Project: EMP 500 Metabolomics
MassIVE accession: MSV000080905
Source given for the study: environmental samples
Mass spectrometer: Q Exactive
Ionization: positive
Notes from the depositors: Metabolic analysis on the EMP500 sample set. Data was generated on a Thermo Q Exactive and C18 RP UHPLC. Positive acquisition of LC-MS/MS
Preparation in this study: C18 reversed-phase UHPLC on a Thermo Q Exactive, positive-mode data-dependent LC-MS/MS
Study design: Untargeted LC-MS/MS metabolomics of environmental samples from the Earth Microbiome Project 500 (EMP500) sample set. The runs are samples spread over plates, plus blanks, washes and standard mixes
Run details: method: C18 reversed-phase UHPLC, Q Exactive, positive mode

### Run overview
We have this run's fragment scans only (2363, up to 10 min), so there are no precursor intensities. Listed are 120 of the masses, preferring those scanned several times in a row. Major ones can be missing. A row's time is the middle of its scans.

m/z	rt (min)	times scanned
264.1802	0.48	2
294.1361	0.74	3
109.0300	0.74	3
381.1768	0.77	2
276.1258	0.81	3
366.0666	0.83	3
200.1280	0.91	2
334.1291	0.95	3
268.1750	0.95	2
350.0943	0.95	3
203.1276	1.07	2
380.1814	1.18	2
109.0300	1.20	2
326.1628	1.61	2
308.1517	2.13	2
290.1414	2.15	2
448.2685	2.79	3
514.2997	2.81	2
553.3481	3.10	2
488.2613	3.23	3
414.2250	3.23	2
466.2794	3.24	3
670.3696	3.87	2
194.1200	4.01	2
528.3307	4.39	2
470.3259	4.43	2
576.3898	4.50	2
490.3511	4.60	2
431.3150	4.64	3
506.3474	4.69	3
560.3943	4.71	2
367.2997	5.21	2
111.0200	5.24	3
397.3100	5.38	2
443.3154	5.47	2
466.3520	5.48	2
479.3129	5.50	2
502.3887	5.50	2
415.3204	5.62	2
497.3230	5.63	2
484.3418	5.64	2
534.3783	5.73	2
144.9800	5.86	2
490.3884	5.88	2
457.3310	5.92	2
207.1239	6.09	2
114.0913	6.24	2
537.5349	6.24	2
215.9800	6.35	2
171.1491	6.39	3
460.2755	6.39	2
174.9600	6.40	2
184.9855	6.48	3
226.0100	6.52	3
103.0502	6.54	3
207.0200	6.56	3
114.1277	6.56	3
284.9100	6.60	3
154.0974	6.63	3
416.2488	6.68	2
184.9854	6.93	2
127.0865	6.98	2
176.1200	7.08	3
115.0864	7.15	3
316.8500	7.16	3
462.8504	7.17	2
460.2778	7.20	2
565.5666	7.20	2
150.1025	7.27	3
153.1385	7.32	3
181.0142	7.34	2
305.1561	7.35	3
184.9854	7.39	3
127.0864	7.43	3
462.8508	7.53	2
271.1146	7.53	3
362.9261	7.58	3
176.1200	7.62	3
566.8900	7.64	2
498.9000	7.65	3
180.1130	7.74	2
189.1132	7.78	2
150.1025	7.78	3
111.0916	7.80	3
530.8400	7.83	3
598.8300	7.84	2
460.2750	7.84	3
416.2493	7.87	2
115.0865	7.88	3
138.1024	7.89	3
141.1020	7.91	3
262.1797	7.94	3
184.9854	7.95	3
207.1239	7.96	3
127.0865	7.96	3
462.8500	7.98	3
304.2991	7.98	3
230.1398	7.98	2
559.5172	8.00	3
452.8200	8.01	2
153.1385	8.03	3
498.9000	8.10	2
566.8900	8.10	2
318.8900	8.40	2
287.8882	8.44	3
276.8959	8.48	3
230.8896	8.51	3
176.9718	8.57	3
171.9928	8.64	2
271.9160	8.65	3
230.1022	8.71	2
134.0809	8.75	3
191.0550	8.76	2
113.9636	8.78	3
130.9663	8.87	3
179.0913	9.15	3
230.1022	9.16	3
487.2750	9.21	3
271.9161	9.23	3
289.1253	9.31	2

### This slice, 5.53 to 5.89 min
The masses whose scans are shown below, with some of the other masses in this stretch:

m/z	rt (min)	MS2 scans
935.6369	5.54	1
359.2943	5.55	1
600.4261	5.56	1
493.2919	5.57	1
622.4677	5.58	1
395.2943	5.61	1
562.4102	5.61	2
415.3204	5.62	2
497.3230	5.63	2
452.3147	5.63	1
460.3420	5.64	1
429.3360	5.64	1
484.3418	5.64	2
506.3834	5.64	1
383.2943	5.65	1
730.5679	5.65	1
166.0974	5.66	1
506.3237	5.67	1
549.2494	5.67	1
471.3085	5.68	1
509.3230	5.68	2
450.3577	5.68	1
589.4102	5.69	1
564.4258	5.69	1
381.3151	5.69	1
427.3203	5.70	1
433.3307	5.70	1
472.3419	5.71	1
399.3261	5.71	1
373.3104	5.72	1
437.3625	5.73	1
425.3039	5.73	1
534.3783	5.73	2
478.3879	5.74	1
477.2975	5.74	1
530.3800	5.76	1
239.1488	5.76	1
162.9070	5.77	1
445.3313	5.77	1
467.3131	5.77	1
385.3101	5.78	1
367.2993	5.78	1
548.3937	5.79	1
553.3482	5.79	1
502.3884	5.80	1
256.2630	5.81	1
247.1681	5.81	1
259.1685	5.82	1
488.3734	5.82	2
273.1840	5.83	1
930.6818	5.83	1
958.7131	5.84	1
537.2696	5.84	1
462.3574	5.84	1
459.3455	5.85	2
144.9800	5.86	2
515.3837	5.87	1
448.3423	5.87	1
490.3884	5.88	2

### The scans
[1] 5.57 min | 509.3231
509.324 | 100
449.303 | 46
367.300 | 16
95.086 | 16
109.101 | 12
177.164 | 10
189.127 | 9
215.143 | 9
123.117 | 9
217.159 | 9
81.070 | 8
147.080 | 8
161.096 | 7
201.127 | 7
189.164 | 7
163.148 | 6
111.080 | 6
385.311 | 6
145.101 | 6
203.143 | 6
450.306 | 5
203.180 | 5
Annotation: C30H46NaO5+; most likely C30H46O5 as [M+Na]+. No structure assigned. (p = 0.98).
Peak formulas, by exact mass: m/z 509.324 precursor | m/z 449.303 C28H42NaO3+ | m/z 385.311 C26H41O2+ | m/z 367.300 C26H39O+ | m/z 217.159 C15H21O+ | m/z 215.143 C15H19O+ | m/z 203.180 C15H23+ | m/z 203.143 C14H19O+ | m/z 201.127 C14H17O+ | m/z 189.164 C14H21+ | m/z 189.127 C13H17O+ | m/z 177.164 C13H21+ | m/z 163.148 C12H19+ | m/z 161.096 C11H13O+ | m/z 147.080 C10H11O+ | m/z 145.101 C11H13+ | m/z 123.117 C9H15+ | m/z 111.080 C7H11O+ | m/z 109.101 C8H13+ | m/z 95.086 C7H11+ | m/z 81.070 C6H9+

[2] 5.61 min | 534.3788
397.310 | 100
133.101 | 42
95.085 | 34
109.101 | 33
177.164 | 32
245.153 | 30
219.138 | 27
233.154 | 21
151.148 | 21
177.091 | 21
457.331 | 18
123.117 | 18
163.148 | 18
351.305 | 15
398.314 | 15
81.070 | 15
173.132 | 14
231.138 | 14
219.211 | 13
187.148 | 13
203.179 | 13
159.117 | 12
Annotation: C31H52NO6+; most likely C31H48O6 as [M+NH4]+. No structure assigned. (p = 0.99). Class: Prenol lipids.
Peak formulas, by exact mass: m/z 457.331 C29H45O4+ | m/z 397.310 C27H41O2+ | m/z 351.305 C26H39+ | m/z 245.153 C16H21O2+ | m/z 233.154 C15H21O2+ | m/z 231.138 C15H19O2+ | m/z 219.211 C16H27+ | m/z 219.138 C14H19O2+ | m/z 203.179 C15H23+ | m/z 187.148 C14H19+ | m/z 177.164 C13H21+ | m/z 177.091 C11H13O2+ | m/z 173.132 C13H17+ | m/z 163.148 C12H19+ | m/z 159.117 C12H15+ | m/z 151.148 C11H19+ | m/z 133.101 C10H13+ | m/z 123.117 C9H15+ | m/z 109.101 C8H13+ | m/z 95.085 C7H11+ | m/z 81.070 C6H9+

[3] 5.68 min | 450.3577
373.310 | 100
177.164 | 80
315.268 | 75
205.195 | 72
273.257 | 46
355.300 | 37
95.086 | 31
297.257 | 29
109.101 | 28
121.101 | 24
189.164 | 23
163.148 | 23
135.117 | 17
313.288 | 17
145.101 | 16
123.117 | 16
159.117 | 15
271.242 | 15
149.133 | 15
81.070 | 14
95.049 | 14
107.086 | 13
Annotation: Ion formula C27H48NO4+; adduct and structure open. (p = 1.00).
Peak formulas, by exact mass: m/z 373.310 C25H41O2+ | m/z 355.300 C25H39O+ | m/z 315.268 C22H35O+ | m/z 313.288 C23H37+ | m/z 273.257 C20H33+ | m/z 271.242 C20H31+ | m/z 205.195 C15H25+ | m/z 189.164 C14H21+ | m/z 177.164 C13H21+ | m/z 163.148 C12H19+ | m/z 159.117 C12H15+ | m/z 149.133 C11H17+ | m/z 145.101 C11H13+ | m/z 135.117 C10H15+ | m/z 123.117 C9H15+ | m/z 121.101 C9H13+ | m/z 109.101 C8H13+ | m/z 107.086 C8H11+ | m/z 95.086 C7H11+ | m/z 95.049 C6H7O+ | m/z 81.070 C6H9+

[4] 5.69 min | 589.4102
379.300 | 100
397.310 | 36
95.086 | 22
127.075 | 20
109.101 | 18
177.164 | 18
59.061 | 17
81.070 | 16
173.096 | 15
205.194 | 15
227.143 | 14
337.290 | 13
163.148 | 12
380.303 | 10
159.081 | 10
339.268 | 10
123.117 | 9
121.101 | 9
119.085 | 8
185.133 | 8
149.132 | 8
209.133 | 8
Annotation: C35H57O7+; most likely C35H56O7 as [M+H]+. No structure assigned. (p = 0.96).
Peak formulas, by exact mass: m/z 397.310 C27H41O2+ | m/z 379.300 C27H39O+ | m/z 339.268 C24H35O+ | m/z 337.290 C25H37+ | m/z 227.143 C16H19O+ | m/z 209.133 C16H17+ | m/z 205.194 C15H25+ | m/z 185.133 C14H17+ | m/z 177.164 C13H21+ | m/z 173.096 C12H13O+ | m/z 163.148 C12H19+ | m/z 159.081 C11H11O+ | m/z 149.132 C11H17+ | m/z 127.075 C7H11O2+ | m/z 123.117 C9H15+ | m/z 121.101 C9H13+ | m/z 119.085 C9H11+ | m/z 109.101 C8H13+ | m/z 95.086 C7H11+ | m/z 81.070 C6H9+

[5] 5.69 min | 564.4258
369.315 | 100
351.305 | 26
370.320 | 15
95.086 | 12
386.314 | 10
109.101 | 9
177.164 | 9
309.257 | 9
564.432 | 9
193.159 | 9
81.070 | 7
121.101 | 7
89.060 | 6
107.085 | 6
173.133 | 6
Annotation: C33H58NO6+; most likely C33H54O6 as [M+NH4]+. No structure assigned. (p = 0.97).
Peak formulas, by exact mass: m/z 564.432 precursor | m/z 369.315 C26H41O+ | m/z 309.257 C23H33+ | m/z 193.159 C13H21O+ | m/z 177.164 C13H21+ | m/z 173.133 C13H17+ | m/z 121.101 C9H13+ | m/z 109.101 C8H13+ | m/z 107.085 C8H11+ | m/z 95.086 C7H11+ | m/z 81.070 C6H9+

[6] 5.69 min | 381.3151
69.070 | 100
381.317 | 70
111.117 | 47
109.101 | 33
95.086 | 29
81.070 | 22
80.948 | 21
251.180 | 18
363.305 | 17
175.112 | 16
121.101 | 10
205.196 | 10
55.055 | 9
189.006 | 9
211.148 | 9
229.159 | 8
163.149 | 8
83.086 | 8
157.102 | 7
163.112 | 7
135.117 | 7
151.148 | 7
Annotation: Ion formula C27H41O+; adduct and structure open. (p = 1.00).
Peak formulas, by exact mass: m/z 381.317 precursor | m/z 363.305 C27H39+ | m/z 251.180 C19H23+ | m/z 229.159 C16H21O+ | m/z 211.148 C16H19+ | m/z 205.196 C15H25+ | m/z 175.112 C12H15O+ | m/z 163.149 C12H19+ | m/z 163.112 C11H15O+ | m/z 157.102 C12H13+ | m/z 151.148 C11H19+ | m/z 135.117 C10H15+ | m/z 121.101 C9H13+ | m/z 111.117 C8H15+ | m/z 109.101 C8H13+ | m/z 95.086 C7H11+ | m/z 83.086 C6H11+ | m/z 81.070 C6H9+ | m/z 69.070 C5H9+ | m/z 55.055 C4H7+

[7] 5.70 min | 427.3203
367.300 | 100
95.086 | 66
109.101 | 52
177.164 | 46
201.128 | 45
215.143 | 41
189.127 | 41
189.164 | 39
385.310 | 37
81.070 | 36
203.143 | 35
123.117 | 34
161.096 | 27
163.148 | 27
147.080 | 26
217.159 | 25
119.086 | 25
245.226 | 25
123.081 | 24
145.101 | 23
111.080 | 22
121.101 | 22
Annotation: Ion formula C28H43O3+; adduct and structure open. (p = 0.99).
Peak formulas, by exact mass: m/z 385.310 C26H41O2+ | m/z 367.300 C26H39O+ | m/z 245.226 C18H29+ | m/z 217.159 C15H21O+ | m/z 215.143 C15H19O+ | m/z 203.143 C14H19O+ | m/z 201.128 C14H17O+ | m/z 189.164 C14H21+ | m/z 189.127 C13H17O+ | m/z 177.164 C13H21+ | m/z 163.148 C12H19+ | m/z 161.096 C11H13O+ | m/z 147.080 C10H11O+ | m/z 145.101 C11H13+ | m/z 123.117 C9H15+ | m/z 123.081 C8H11O+ | m/z 121.101 C9H13+ | m/z 119.086 C9H11+ | m/z 111.080 C7H11O+ | m/z 109.101 C8H13+ | m/z 95.086 C7H11+ | m/z 81.070 C6H9+

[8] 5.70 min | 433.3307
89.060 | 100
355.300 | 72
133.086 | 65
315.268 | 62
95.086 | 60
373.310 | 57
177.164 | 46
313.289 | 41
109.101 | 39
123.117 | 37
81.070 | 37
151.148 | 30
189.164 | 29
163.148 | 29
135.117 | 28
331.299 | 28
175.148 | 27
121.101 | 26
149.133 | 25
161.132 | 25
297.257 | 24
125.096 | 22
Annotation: Ion formula C27H45O4+; adduct and structure open. (p = 0.97).
Peak formulas, by exact mass: m/z 373.310 C25H41O2+ | m/z 355.300 C25H39O+ | m/z 331.299 C23H39O+ | m/z 315.268 C22H35O+ | m/z 313.289 C23H37+ | m/z 297.257 C22H33+ | m/z 189.164 C14H21+ | m/z 177.164 C13H21+ | m/z 175.148 C13H19+ | m/z 163.148 C12H19+ | m/z 161.132 C12H17+ | m/z 151.148 C11H19+ | m/z 149.133 C11H17+ | m/z 135.117 C10H15+ | m/z 125.096 C8H13O+ | m/z 123.117 C9H15+ | m/z 121.101 C9H13+ | m/z 109.101 C8H13+ | m/z 95.086 C7H11+ | m/z 81.070 C6H9+

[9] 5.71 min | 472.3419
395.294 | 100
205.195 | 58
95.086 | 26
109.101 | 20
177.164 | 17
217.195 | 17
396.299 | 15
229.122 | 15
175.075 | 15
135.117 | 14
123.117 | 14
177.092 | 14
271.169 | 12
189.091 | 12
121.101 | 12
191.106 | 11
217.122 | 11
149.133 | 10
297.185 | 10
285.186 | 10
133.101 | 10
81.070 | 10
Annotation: C29H46NO4+; most likely C29H42O4 as [M+NH4]+. No structure assigned. (p = 0.94).
Peak formulas, by exact mass: m/z 395.294 C27H39O2+ | m/z 297.185 C20H25O2+ | m/z 285.186 C19H25O2+ | m/z 271.169 C18H23O2+ | m/z 229.122 C15H17O2+ | m/z 217.195 C16H25+ | m/z 217.122 C14H17O2+ | m/z 205.195 C15H25+ | m/z 191.106 C12H15O2+ | m/z 189.091 C12H13O2+ | m/z 177.164 C13H21+ | m/z 177.092 C11H13O2+ | m/z 175.075 C11H11O2+ | m/z 149.133 C11H17+ | m/z 135.117 C10H15+ | m/z 133.101 C10H13+ | m/z 123.117 C9H15+ | m/z 121.101 C9H13+ | m/z 109.101 C8H13+ | m/z 95.086 C7H11+ | m/z 81.070 C6H9+

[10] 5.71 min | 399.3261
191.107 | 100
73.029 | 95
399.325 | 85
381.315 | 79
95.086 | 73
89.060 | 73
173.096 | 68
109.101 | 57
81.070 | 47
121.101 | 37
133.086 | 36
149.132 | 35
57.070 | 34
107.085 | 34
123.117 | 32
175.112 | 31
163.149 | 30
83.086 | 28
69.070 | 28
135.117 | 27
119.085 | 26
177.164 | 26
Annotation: Ion formula C27H43O2+; adduct and structure open. (p = 1.00). Class: Steroids and steroid derivatives.
Peak formulas, by exact mass: m/z 399.325 precursor | m/z 381.315 C27H41O+ | m/z 191.107 C12H15O2+ | m/z 177.164 C13H21+ | m/z 175.112 C12H15O+ | m/z 173.096 C12H13O+ | m/z 163.149 C12H19+ | m/z 149.132 C11H17+ | m/z 135.117 C10H15+ | m/z 123.117 C9H15+ | m/z 121.101 C9H13+ | m/z 119.085 C9H11+ | m/z 109.101 C8H13+ | m/z 107.085 C8H11+ | m/z 95.086 C7H11+ | m/z 83.086 C6H11+ | m/z 81.070 C6H9+ | m/z 73.029 C3H5O2+ | m/z 69.070 C5H9+ | m/z 57.070 C4H9+

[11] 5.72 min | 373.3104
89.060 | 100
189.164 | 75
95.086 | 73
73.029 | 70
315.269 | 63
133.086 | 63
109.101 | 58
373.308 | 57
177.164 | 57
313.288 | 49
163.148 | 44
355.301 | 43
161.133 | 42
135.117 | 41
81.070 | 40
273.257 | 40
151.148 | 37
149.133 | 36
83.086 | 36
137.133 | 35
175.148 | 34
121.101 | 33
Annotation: Ion formula C25H41O2+; adduct and structure open. (p = 0.95).
Peak formulas, by exact mass: m/z 373.308 precursor | m/z 355.301 C25H39O+ | m/z 315.269 C22H35O+ | m/z 313.288 C23H37+ | m/z 273.257 C20H33+ | m/z 189.164 C14H21+ | m/z 177.164 C13H21+ | m/z 175.148 C13H19+ | m/z 163.148 C12H19+ | m/z 161.133 C12H17+ | m/z 151.148 C11H19+ | m/z 149.133 C11H17+ | m/z 137.133 C10H17+ | m/z 135.117 C10H15+ | m/z 121.101 C9H13+ | m/z 109.101 C8H13+ | m/z 95.086 C7H11+ | m/z 83.086 C6H11+ | m/z 81.070 C6H9+ | m/z 73.029 C3H5O2+

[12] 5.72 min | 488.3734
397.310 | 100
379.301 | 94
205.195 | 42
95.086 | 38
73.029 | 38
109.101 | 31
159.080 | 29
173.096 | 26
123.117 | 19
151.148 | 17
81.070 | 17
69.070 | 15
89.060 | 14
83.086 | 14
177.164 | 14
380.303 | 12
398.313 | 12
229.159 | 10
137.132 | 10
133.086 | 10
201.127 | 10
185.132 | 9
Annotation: Ion formula C30H50NO4+; adduct and structure open. (p = 1.00).
Peak formulas, by exact mass: m/z 397.310 C27H41O2+ | m/z 379.301 C27H39O+ | m/z 229.159 C16H21O+ | m/z 205.195 C15H25+ | m/z 201.127 C14H17O+ | m/z 185.132 C14H17+ | m/z 177.164 C13H21+ | m/z 173.096 C12H13O+ | m/z 159.080 C11H11O+ | m/z 151.148 C11H19+ | m/z 137.132 C10H17+ | m/z 123.117 C9H15+ | m/z 109.101 C8H13+ | m/z 95.086 C7H11+ | m/z 83.086 C6H11+ | m/z 81.070 C6H9+ | m/z 73.029 C3H5O2+ | m/z 69.070 C5H9+

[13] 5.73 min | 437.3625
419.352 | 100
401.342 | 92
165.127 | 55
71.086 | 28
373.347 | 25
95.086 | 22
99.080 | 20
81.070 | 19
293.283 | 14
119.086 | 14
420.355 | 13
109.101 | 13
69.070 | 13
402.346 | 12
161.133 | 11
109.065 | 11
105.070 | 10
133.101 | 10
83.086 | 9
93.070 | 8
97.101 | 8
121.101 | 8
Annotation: Ion formula C27H49O4+; adduct and structure open. (p = 0.99).
Peak formulas, by exact mass: m/z 419.352 C27H47O3+ | m/z 401.342 C27H45O2+ | m/z 373.347 C26H45O+ | m/z 293.283 C20H37O+ | m/z 165.127 C11H17O+ | m/z 161.133 C12H17+ | m/z 133.101 C10H13+ | m/z 121.101 C9H13+ | m/z 119.086 C9H11+ | m/z 109.101 C8H13+ | m/z 109.065 C7H9O+ | m/z 105.070 C8H9+ | m/z 99.080 C6H11O+ | m/z 97.101 C7H13+ | m/z 95.086 C7H11+ | m/z 93.070 C7H9+ | m/z 83.086 C6H11+ | m/z 81.070 C6H9+ | m/z 71.086 C5H11+ | m/z 69.070 C5H9+

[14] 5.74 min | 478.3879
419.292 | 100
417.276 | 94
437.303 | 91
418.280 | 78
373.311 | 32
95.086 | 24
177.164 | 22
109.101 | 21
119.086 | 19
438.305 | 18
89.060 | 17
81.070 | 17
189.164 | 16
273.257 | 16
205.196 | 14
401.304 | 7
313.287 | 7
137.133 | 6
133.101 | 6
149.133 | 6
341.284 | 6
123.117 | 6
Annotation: Ion formula probably C29H52NO4+. Another ion of the same compound would help confirm this.

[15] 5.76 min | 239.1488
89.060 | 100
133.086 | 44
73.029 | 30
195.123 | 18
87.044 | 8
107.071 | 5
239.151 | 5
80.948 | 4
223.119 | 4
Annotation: Ion formula C10H23O6+; adduct and structure open. (p = 1.00). Class: Organooxygen compounds.
Peak formulas, by exact mass: m/z 239.151 precursor | m/z 195.123 C8H19O5+ | m/z 133.086 C6H13O3+ | m/z 107.071 C4H11O3+ | m/z 89.060 C4H9O2+ | m/z 87.044 C4H7O2+ | m/z 73.029 C3H5O2+

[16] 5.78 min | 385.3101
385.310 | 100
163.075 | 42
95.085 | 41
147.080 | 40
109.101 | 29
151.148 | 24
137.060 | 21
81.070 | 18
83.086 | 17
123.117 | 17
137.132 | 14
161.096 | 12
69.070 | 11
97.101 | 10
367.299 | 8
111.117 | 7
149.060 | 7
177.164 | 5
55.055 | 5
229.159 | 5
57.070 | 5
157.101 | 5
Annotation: Ion formula C26H41O2+; adduct and structure open. Possibly formed in the source. (p = 1.00).
Peak formulas, by exact mass: m/z 385.310 precursor | m/z 367.299 C26H39O+ | m/z 229.159 C16H21O+ | m/z 177.164 C13H21+ | m/z 163.075 C10H11O2+ | m/z 161.096 C11H13O+ | m/z 157.101 C12H13+ | m/z 151.148 C11H19+ | m/z 149.060 C9H9O2+ | m/z 147.080 C10H11O+ | m/z 137.132 C10H17+ | m/z 137.060 C8H9O2+ | m/z 123.117 C9H15+ | m/z 111.117 C8H15+ | m/z 109.101 C8H13+ | m/z 97.101 C7H13+ | m/z 95.085 C7H11+ | m/z 83.086 C6H11+ | m/z 81.070 C6H9+ | m/z 69.070 C5H9+ | m/z 57.070 C4H9+ | m/z 55.055 C4H7+

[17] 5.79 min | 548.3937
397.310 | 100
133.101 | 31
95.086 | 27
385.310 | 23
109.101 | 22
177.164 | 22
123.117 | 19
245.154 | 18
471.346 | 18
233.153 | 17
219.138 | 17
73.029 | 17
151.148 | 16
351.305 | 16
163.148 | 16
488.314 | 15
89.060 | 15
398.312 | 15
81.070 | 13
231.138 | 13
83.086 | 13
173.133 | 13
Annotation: Ion formula probably C32H54NO6+. (p = 0.58).
Peak formulas, by exact mass: m/z 488.314 C29H44O6+• | m/z 471.346 C30H47O4+ | m/z 397.310 C27H41O2+ | m/z 385.310 C26H41O2+ | m/z 351.305 C26H39+ | m/z 245.154 C16H21O2+ | m/z 233.153 C15H21O2+ | m/z 231.138 C15H19O2+ | m/z 219.138 C14H19O2+ | m/z 177.164 C13H21+ | m/z 173.133 C13H17+ | m/z 163.148 C12H19+ | m/z 151.148 C11H19+ | m/z 133.101 C10H13+ | m/z 123.117 C9H15+ | m/z 109.101 C8H13+ | m/z 95.086 C7H11+ | m/z 83.086 C6H11+ | m/z 81.070 C6H9+ | m/z 73.029 C3H5O2+

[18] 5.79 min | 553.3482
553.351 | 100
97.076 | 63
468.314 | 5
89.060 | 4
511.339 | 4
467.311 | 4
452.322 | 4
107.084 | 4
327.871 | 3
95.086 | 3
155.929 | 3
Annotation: Ion formula probably C32H50NaO6+. Another ion of the same compound would help confirm this.

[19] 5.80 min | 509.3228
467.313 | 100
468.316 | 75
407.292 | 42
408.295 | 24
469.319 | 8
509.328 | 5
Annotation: C30H46NaO5+; most likely C30H46O5 as [M+Na]+. No structure assigned. (p = 0.84).
Peak formulas, by exact mass: m/z 509.328 precursor | m/z 467.313 C28H44NaO4+ | m/z 407.292 C26H40NaO2+

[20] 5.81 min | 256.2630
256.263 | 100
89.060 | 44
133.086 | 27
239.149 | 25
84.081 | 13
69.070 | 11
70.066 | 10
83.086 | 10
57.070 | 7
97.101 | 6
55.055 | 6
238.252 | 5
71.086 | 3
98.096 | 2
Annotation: C16H34NO+; most likely C16H33NO as [M+H]+. No structure assigned.

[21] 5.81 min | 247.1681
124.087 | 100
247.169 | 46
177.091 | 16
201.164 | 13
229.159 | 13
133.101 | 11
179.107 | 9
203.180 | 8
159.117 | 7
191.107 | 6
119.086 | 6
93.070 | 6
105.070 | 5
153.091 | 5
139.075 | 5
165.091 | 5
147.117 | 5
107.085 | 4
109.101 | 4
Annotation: Ion formula probably C16H23O2+. Possibly formed in the source.

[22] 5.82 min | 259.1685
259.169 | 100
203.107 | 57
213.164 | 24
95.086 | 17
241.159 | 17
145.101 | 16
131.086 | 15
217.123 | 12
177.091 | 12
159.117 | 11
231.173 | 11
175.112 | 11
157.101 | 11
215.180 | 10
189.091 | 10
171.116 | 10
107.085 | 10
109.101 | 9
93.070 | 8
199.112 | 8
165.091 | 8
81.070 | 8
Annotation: Ion formula C17H23O2+; adduct and structure open. (p = 1.00).
Peak formulas, by exact mass: m/z 259.169 precursor | m/z 241.159 C17H21O+ | m/z 231.173 C16H23O+ | m/z 217.123 C14H17O2+ | m/z 215.180 C16H23+ | m/z 213.164 C16H21+ | m/z 203.107 C13H15O2+ | m/z 199.112 C14H15O+ | m/z 189.091 C12H13O2+ | m/z 177.091 C11H13O2+ | m/z 175.112 C12H15O+ | m/z 171.116 C13H15+ | m/z 165.091 C10H13O2+ | m/z 159.117 C12H15+ | m/z 157.101 C12H13+ | m/z 145.101 C11H13+ | m/z 131.086 C10H11+ | m/z 109.101 C8H13+ | m/z 107.085 C8H11+ | m/z 95.086 C7H11+ | m/z 93.070 C7H9+ | m/z 81.070 C6H9+

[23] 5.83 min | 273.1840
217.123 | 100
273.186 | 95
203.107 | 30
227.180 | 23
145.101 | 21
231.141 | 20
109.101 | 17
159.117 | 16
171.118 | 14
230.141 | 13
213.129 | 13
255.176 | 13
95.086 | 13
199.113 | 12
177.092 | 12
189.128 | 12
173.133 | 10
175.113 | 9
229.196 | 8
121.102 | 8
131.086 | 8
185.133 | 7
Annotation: Ion formula C18H25O2+; adduct and structure open. (p = 0.99).
Peak formulas, by exact mass: m/z 273.186 precursor | m/z 255.176 C18H23O+ | m/z 229.196 C17H25+ | m/z 227.180 C17H23+ | m/z 217.123 C14H17O2+ | m/z 203.107 C13H15O2+ | m/z 199.113 C14H15O+ | m/z 189.128 C13H17O+ | m/z 185.133 C14H17+ | m/z 177.092 C11H13O2+ | m/z 175.113 C12H15O+ | m/z 173.133 C13H17+ | m/z 171.118 C13H15+ | m/z 159.117 C12H15+ | m/z 145.101 C11H13+ | m/z 131.086 C10H11+ | m/z 121.102 C9H13+ | m/z 109.101 C8H13+ | m/z 95.086 C7H11+

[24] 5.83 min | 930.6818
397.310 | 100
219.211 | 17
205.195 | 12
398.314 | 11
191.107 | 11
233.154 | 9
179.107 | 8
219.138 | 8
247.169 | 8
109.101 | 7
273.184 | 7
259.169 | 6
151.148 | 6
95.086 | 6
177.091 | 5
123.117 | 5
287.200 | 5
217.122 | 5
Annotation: C58H92NO8+; most likely C29H44O4 as [2M+NH4]+. No structure assigned. Another ion of the same compound would help confirm this. (p = 0.77).
Peak formulas, by exact mass: m/z 397.310 C27H41O2+ | m/z 287.200 C19H27O2+ | m/z 273.184 C18H25O2+ | m/z 259.169 C17H23O2+ | m/z 247.169 C16H23O2+ | m/z 233.154 C15H21O2+ | m/z 219.211 C16H27+ | m/z 219.138 C14H19O2+ | m/z 217.122 C14H17O2+ | m/z 205.195 C15H25+ | m/z 191.107 C12H15O2+ | m/z 179.107 C11H15O2+ | m/z 177.091 C11H13O2+ | m/z 151.148 C11H19+ | m/z 123.117 C9H15+ | m/z 109.101 C8H13+ | m/z 95.086 C7H11+

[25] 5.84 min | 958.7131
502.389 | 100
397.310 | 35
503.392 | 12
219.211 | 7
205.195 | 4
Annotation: Ion formula probably C60H96NO8+. Another ion of the same compound would help confirm this. (p = 0.65).
Peak formulas, by exact mass: m/z 502.389 C31H52NO4+ | m/z 397.310 C27H41O2+ | m/z 219.211 C16H27+ | m/z 205.195 C15H25+

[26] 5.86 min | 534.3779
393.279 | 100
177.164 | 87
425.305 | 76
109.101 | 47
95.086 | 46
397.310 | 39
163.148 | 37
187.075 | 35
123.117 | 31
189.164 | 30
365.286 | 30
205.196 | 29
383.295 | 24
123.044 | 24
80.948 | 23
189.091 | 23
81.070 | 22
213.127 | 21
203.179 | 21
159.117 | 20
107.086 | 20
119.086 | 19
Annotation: Ion formula probably C31H52NO6+. (p = 0.69).
Peak formulas, by exact mass: m/z 425.305 C28H41O3+ | m/z 397.310 C27H41O2+ | m/z 383.295 C26H39O2+ | m/z 213.127 C15H17O+ | m/z 205.196 C15H25+ | m/z 203.179 C15H23+ | m/z 189.164 C14H21+ | m/z 189.091 C12H13O2+ | m/z 187.075 C12H11O2+ | m/z 177.164 C13H21+ | m/z 163.148 C12H19+ | m/z 159.117 C12H15+ | m/z 123.117 C9H15+ | m/z 123.044 C7H7O2+ | m/z 119.086 C9H11+ | m/z 109.101 C8H13+ | m/z 107.086 C8H11+ | m/z 95.086 C7H11+ | m/z 81.070 C6H9+

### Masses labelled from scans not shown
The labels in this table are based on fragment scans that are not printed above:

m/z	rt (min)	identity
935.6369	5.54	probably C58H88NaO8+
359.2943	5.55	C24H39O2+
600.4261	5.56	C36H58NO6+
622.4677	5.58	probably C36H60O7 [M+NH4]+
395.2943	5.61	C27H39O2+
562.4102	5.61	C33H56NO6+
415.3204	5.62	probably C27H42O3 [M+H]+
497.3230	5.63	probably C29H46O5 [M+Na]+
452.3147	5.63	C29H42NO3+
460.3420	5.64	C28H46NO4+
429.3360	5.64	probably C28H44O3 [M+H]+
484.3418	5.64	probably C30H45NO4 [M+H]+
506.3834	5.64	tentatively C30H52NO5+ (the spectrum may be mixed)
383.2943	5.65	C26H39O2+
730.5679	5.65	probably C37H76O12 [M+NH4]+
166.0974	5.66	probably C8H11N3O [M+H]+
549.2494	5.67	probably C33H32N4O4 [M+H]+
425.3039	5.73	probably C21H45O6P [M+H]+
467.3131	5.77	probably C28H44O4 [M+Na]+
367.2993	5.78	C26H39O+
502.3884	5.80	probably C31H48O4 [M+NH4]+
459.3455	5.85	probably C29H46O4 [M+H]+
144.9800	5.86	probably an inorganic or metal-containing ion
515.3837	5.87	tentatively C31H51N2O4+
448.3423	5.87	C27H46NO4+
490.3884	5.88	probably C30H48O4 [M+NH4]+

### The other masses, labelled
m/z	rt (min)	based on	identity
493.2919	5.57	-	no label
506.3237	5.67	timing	probably [M+Na]+ of the molecule that gives 484.3418 (C30H45NO4)
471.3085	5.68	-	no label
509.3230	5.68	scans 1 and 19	probably C30H46O5 [M+Na]+
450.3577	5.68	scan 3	C27H48NO4+
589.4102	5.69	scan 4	probably C35H56O7 [M+H]+
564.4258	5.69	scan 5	probably C33H54O6 [M+NH4]+
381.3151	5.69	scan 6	C27H41O+
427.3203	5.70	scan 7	C28H43O3+
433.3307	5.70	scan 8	C27H45O4+
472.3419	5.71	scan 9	probably C29H42O4 [M+NH4]+
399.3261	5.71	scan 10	C27H43O2+
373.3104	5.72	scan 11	C25H41O2+
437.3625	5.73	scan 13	C27H49O4+
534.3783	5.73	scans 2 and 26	probably C31H48O6 [M+NH4]+
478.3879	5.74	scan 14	tentatively C29H52NO4+
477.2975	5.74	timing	probably [M+Na]+ of the molecule that gives 472.3419 (C29H42O4)
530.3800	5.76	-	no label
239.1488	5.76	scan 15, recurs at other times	C10H23O6+ (perhaps background, or a peak's tail)
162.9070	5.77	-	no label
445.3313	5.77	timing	probably [M+H]+ of the molecule that gives 467.3131 (C28H44O4)
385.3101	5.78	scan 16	C26H41O2+
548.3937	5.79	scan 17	tentatively C32H54NO6+
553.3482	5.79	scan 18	tentatively C32H50NaO6+
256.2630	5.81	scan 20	probably C16H33NO [M+H]+
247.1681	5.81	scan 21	tentatively C16H23O2+
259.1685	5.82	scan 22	C17H23O2+
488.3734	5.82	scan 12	C30H50NO4+
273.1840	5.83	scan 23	C18H25O2+
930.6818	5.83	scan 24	probably C29H44O4 [2M+NH4]+
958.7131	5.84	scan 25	tentatively C60H96NO8+
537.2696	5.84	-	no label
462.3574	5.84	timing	probably [M+NH4]+ of the molecule that gives 467.3131 (C28H44O4)

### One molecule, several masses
- At 5.64 min, 2 masses probably come from one molecule, C30H45NO4: 484.3418 [M+H]+ and 506.3237 [M+Na]+.
- At 5.71 min, 2 masses probably come from one molecule, C29H42O4: 472.3419 [M+NH4]+ and 477.2975 [M+Na]+.
- At 5.77 min, 3 masses probably come from one molecule, C28H44O4: 467.3131 [M+Na]+, 445.3313 [M+H]+ and 462.3574 [M+NH4]+.